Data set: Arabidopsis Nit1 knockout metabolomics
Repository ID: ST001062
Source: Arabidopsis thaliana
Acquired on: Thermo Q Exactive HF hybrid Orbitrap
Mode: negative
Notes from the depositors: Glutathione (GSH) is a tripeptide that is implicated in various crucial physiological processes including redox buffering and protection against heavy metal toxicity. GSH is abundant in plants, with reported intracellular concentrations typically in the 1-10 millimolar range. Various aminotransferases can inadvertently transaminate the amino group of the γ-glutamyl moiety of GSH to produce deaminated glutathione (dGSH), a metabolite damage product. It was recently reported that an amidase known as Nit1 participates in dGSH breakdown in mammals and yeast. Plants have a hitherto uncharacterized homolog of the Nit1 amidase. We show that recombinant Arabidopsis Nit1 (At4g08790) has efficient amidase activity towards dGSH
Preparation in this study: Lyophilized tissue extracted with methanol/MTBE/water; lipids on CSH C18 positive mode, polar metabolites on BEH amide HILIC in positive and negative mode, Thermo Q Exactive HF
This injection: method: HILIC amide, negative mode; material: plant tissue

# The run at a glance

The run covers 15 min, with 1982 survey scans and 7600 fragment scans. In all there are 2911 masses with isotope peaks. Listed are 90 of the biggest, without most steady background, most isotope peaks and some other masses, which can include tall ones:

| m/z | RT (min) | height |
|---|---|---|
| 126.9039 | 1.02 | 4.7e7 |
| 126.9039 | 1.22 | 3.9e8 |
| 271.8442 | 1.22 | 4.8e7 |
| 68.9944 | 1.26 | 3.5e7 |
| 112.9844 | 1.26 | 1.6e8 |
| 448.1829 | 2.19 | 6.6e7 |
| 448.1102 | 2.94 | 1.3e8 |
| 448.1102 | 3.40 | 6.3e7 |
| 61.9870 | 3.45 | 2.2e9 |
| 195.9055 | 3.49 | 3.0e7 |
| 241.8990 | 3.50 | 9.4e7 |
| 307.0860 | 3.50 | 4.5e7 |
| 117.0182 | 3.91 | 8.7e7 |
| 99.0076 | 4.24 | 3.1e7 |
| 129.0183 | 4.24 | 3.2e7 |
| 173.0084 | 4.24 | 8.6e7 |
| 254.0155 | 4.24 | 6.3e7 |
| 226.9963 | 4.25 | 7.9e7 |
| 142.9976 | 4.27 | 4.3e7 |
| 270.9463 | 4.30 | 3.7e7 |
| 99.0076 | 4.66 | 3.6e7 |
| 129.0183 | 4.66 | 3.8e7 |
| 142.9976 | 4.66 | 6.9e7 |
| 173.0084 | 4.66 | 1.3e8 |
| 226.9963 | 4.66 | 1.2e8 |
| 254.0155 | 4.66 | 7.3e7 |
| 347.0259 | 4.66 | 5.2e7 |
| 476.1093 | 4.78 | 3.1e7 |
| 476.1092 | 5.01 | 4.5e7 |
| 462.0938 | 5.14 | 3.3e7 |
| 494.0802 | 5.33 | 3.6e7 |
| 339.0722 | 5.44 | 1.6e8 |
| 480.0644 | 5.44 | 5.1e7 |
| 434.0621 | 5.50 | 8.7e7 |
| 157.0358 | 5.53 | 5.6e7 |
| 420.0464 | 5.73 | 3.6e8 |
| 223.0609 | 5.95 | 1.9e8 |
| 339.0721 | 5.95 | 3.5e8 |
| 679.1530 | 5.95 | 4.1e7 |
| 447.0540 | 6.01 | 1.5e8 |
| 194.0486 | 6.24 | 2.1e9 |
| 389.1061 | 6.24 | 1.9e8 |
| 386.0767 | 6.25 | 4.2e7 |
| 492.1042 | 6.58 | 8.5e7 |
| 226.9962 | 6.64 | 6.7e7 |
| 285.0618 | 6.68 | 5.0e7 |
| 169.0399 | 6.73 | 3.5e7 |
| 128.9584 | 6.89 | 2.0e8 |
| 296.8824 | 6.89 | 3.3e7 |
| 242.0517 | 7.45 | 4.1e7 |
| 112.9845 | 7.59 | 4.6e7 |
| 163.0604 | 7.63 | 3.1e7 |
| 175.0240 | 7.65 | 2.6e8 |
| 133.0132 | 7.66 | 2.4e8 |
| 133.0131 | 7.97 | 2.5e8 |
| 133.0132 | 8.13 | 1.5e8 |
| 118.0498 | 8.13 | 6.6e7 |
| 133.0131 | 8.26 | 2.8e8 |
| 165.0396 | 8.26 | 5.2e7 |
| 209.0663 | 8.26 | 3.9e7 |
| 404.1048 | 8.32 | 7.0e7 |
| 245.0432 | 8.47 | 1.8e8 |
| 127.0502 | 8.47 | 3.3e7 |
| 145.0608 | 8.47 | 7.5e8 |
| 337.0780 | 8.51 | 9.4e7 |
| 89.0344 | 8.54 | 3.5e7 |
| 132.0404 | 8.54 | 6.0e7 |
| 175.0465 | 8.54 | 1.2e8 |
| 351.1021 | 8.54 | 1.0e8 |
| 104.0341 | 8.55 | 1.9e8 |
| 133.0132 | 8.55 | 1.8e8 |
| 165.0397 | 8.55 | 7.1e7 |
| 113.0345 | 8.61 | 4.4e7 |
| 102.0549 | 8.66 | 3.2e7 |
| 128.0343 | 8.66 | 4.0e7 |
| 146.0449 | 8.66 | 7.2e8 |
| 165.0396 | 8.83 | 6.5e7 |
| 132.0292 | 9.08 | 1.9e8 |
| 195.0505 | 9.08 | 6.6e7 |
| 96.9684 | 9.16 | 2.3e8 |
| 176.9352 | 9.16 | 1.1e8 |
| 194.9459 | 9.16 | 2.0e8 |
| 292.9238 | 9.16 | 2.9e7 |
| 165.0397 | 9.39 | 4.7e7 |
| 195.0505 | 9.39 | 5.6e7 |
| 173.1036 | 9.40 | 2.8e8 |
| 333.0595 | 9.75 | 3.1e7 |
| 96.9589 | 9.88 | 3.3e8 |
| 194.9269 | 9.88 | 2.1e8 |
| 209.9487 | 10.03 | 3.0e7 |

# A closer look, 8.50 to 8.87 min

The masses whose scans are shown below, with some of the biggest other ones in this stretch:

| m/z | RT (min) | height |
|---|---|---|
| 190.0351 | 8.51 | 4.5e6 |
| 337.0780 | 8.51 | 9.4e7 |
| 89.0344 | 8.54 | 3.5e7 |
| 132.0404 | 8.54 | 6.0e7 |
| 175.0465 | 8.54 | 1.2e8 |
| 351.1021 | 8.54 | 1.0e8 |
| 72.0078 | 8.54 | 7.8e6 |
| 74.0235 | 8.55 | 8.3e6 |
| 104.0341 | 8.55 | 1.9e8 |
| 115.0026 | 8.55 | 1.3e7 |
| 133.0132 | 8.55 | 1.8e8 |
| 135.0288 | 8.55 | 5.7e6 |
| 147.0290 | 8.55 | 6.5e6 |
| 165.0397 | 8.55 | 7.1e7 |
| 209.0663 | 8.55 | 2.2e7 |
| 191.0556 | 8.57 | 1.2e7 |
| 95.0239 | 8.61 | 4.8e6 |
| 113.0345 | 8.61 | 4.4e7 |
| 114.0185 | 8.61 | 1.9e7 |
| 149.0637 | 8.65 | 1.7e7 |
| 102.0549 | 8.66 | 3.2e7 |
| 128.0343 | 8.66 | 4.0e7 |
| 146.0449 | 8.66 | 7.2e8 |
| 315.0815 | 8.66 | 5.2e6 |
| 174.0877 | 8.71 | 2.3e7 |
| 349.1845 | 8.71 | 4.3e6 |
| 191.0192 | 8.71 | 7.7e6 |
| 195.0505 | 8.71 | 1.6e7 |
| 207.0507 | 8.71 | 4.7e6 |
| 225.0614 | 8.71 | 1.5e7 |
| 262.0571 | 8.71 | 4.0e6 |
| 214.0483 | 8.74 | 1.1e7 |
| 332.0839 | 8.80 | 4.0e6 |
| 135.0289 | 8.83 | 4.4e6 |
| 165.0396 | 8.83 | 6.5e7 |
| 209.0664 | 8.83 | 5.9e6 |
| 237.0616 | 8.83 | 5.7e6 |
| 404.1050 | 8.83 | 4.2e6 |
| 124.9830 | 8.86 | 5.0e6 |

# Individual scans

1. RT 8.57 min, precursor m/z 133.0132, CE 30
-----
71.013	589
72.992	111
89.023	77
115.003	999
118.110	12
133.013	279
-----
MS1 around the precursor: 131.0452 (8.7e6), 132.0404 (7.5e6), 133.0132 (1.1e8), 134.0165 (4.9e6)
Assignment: Ion formula C4H5O5-; adduct and structure open. (p = 0.92)

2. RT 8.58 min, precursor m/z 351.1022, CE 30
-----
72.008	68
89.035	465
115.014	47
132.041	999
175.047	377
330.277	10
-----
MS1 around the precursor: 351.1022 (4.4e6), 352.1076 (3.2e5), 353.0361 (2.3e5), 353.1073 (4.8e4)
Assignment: Ion formula C8H15N8O8-; adduct and structure open. (p = 0.99) Class: Carboxylic acids and derivatives.

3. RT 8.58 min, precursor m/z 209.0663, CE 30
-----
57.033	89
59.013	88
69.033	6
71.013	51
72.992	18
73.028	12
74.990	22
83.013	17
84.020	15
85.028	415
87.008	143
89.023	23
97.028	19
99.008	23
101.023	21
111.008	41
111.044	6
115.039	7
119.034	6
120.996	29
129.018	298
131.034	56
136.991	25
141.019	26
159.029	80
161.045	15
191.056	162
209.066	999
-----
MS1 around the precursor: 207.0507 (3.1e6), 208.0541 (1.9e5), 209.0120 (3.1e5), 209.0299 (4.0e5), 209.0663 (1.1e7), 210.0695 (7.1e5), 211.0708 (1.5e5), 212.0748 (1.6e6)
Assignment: C7H13O7-; most likely C7H14O7 as [M-H]-. No structure assigned. (p = 0.98).
Candidates for C7H14O7 [M-H]-, with the chance of each: 2,4,5,6-tetrahydroxy-3-methoxyhexanoic acid, COC(C(O)C(=O)O)C(O)C(O)CO (in silico): 12% | COC(CO)C(O)C(O)C(O)C(=O)O (in silico): 3% | other: 85%

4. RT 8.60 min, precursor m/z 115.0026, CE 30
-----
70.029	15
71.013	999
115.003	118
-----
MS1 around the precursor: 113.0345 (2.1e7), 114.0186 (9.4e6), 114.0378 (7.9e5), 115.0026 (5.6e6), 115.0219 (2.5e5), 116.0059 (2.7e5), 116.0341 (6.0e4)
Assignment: Ion formula C4H3O4-; adduct and structure open. May be an in-source fragment. (p = 0.97)

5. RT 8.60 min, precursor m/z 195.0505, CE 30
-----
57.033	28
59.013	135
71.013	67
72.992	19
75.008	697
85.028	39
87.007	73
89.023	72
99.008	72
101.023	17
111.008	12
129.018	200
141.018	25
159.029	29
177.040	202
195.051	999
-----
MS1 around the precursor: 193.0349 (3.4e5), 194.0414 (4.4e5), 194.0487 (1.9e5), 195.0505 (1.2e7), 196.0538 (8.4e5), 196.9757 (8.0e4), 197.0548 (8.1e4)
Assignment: Formula C6H12O7, ion [M-H]-. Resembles Gluconic acid (O=C(O)C(O)C(O)C(O)C(O)CO) but not peak for peak; possibly an isomer. A positional isomer or stereoisomer could give the same spectrum. (Organic oxygen compounds / Organooxygen compounds)

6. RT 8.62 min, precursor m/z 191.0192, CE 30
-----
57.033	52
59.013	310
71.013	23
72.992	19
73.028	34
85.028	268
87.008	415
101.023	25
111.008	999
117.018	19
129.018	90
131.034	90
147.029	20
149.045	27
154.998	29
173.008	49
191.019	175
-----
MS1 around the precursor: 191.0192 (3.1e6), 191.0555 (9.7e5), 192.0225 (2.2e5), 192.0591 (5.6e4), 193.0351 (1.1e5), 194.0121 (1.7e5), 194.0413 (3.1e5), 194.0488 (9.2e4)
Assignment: C6H7O7-; most likely C6H8O7 as [M-H]-. No structure assigned. (p = 1.00).
Candidates for C6H8O7 [M-H]-, with the chance of each: Citric acid, O=C(O)CC(O)(CC(=O)O)C(=O)O: 44% | Isocitric acid, O=C(O)CC(C(=O)O)C(O)C(=O)O: 8% | 2,3,4,5-tetrahydroxy-6-oxohex-2-enoic acid, O=CC(O)C(O)C(O)=C(O)C(=O)O: 7% | other: 41%

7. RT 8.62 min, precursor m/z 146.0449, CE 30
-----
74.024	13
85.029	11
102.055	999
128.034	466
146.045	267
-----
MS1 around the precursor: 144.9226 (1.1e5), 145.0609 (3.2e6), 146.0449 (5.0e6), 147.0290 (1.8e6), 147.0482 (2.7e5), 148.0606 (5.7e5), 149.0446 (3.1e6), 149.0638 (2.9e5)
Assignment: [M-H]- of C5H9NO4: glutamic acid, NC(CCC(=O)O)C(=O)O. (p = 0.96). Class: Carboxylic acids and derivatives.
Candidates for C5H9NO4 [M-H]-, with the chance of each: glutamic acid, NC(CCC(=O)O)C(=O)O: 96% | other: 4%

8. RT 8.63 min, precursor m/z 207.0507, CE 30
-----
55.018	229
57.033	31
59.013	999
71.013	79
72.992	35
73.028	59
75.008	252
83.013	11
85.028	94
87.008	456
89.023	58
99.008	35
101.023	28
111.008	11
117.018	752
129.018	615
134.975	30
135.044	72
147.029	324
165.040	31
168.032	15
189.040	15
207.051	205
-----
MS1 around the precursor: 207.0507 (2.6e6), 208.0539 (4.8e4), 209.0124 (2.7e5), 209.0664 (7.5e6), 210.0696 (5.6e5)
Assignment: Ion formula C7H11O7-; adduct and structure open. (p = 0.99)

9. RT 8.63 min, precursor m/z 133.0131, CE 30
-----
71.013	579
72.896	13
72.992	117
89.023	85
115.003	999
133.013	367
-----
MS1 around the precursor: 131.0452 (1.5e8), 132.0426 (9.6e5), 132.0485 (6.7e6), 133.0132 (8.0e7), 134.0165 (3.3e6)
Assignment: Ion formula C4H5O5-; adduct and structure open. (p = 0.92)

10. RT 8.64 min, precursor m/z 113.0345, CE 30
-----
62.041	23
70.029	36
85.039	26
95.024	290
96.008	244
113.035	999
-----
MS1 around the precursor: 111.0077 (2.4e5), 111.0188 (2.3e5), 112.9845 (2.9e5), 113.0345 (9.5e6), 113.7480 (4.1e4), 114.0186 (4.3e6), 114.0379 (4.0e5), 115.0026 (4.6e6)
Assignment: Ion formula C4H5N2O2-; adduct and structure open. (p = 0.91)

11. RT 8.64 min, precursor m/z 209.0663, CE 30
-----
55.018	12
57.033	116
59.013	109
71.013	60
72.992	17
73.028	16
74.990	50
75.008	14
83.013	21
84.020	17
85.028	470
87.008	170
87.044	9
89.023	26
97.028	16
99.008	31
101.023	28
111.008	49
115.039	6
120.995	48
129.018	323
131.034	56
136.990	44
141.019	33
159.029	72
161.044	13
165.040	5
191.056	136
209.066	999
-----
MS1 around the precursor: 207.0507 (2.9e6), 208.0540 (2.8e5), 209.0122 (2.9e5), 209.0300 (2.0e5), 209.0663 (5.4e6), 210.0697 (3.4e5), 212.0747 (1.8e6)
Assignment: Ion formula C7H13O7-; adduct and structure open. (p = 1.00)

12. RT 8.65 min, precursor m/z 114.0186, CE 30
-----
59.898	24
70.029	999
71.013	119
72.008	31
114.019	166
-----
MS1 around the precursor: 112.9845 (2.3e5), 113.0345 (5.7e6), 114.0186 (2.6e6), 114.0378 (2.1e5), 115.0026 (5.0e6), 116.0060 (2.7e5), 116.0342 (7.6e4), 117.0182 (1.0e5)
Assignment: C4H4NO3-; most likely C4H5NO3 as [M-H]-. No structure assigned. (p = 0.90).
Candidates for C4H5NO3 [M-H]-, with the chance of each: Maleamic acid, NC(=O)C=CC(=O)O: 32% | 4-oxoazetidine-2-carboxylic acid, O=C1CC(C(=O)O)N1: 4% | other: 64%

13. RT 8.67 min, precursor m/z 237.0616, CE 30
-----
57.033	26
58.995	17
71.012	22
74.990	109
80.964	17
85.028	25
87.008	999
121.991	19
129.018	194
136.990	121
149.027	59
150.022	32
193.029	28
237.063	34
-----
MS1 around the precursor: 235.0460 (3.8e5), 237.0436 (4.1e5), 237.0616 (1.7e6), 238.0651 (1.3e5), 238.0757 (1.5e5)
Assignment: Ion formula C8H13O8-; adduct and structure open. (p = 1.00)

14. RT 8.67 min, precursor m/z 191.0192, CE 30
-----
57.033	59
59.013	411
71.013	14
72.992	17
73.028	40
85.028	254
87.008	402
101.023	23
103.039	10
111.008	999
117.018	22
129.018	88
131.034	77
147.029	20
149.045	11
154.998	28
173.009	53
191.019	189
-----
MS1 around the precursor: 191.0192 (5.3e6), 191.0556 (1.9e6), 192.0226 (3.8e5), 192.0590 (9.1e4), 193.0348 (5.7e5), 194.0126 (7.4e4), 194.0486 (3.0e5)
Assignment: C6H7O7-; most likely C6H8O7 as [M-H]-. No structure assigned. (p = 1.00).
Candidates for C6H8O7 [M-H]-, with the chance of each: Citric acid, O=C(O)CC(O)(CC(=O)O)C(=O)O: 44% | Isocitric acid, O=C(O)CC(C(=O)O)C(O)C(=O)O: 8% | 2,3,4,5-tetrahydroxy-6-oxohex-2-enoic acid, O=CC(O)C(O)C(O)=C(O)C(=O)O: 7% | other: 41%

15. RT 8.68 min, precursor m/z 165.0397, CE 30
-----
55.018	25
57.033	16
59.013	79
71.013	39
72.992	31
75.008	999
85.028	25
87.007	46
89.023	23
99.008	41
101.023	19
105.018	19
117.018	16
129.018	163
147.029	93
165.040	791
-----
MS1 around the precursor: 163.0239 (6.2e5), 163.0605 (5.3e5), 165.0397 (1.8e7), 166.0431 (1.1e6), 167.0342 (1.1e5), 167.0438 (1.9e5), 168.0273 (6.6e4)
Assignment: Ion formula C5H9O6-; adduct and structure open. (p = 1.00) Class: Organooxygen compounds.

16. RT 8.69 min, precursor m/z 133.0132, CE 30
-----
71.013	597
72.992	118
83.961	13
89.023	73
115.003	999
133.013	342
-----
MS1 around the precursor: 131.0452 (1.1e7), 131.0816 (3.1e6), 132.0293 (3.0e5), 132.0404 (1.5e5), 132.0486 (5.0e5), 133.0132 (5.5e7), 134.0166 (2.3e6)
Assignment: Ion formula C4H5O5-; adduct and structure open. (p = 0.92)

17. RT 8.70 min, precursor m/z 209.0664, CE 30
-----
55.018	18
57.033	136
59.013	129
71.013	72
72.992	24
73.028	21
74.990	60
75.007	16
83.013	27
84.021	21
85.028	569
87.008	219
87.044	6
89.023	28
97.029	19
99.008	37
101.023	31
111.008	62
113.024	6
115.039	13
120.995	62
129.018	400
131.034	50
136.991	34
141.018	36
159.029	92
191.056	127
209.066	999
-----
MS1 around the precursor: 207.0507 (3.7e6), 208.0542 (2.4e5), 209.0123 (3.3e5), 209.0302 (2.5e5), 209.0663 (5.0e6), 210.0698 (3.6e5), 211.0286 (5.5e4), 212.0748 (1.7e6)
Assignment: C7H13O7-; most likely C7H14O7 as [M-H]-. No structure assigned. (p = 0.98).
Candidates for C7H14O7 [M-H]-, with the chance of each: 2,4,5,6-tetrahydroxy-3-methoxyhexanoic acid, COC(C(O)C(=O)O)C(O)C(O)CO (in silico): 12% | COC(CO)C(O)C(O)C(O)C(=O)O (in silico): 3% | other: 85%

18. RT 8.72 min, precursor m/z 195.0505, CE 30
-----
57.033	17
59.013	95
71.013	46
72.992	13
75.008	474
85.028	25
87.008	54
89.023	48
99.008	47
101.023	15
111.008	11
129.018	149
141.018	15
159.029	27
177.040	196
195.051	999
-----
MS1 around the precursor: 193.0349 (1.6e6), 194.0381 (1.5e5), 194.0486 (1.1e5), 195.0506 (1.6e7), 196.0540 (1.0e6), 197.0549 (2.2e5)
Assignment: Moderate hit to Gluconic acid, O=C(O)C(O)C(O)C(O)C(O)CO; C6H12O7 as [M-H]-. The formula is firmer than the structure. (Organooxygen compounds)

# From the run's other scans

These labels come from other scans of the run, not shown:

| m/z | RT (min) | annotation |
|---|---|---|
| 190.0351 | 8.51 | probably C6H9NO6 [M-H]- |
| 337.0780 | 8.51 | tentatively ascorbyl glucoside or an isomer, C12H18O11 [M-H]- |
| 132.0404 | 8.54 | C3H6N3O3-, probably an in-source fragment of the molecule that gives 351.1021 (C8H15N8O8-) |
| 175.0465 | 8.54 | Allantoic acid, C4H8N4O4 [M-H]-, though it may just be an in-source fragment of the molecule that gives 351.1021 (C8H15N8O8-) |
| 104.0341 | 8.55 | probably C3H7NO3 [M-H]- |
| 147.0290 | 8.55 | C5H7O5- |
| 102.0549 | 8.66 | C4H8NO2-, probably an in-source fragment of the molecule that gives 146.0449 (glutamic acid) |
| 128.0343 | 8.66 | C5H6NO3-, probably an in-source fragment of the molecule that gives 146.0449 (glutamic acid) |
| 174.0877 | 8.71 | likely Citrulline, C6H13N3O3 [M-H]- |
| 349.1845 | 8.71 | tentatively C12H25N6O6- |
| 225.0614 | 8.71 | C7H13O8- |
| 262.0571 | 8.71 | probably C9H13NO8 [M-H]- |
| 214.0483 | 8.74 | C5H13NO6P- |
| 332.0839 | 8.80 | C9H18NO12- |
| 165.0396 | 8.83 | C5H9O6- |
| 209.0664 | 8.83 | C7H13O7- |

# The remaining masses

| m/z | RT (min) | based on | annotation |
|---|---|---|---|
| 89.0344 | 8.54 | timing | probably an in-source fragment of the molecule that gives 351.1021 (C8H15N8O8-) |
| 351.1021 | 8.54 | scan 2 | C8H15N8O8- |
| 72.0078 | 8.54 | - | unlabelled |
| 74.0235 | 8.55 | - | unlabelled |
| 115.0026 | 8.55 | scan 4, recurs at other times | probably C4H3O4- (perhaps background, or a peak's tail) |
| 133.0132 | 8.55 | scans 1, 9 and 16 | C4H5O5- |
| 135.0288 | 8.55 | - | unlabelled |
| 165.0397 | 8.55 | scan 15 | C5H9O6- |
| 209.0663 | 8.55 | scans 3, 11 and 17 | probably C7H14O7 [M-H]- |
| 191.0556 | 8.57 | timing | probably [M-H-H2O]- of the molecule that gives 209.0663 (C7H14O7) |
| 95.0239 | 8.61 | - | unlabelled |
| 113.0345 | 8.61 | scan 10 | C4H5N2O2- |
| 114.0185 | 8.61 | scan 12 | probably C4H5NO3 [M-H]- |
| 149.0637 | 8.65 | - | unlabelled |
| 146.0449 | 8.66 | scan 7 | glutamic acid, C5H9NO4 [M-H]- |
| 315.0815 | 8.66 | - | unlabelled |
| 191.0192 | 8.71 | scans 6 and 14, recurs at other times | probably C6H8O7 [M-H]- (perhaps background, or a peak's tail) |
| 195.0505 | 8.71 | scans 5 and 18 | tentatively Gluconic acid or an isomer, C6H12O7 [M-H]- |
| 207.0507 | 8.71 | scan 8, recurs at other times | C7H11O7- (perhaps background, or a peak's tail) |
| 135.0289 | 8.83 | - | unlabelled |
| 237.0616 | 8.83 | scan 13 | C8H13O8- |
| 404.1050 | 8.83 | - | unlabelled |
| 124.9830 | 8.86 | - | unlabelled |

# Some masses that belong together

- At 8.55 min, 2 masses probably come from one molecule, C7H14O7: 209.0663 [M-H]- and 191.0556 [M-H-H2O]-.
- At 8.66 min, 3 masses probably come from one molecule, glutamic acid (C5H9NO4): 146.0449 [M-H]-, 102.0549 fragment and 128.0343 fragment.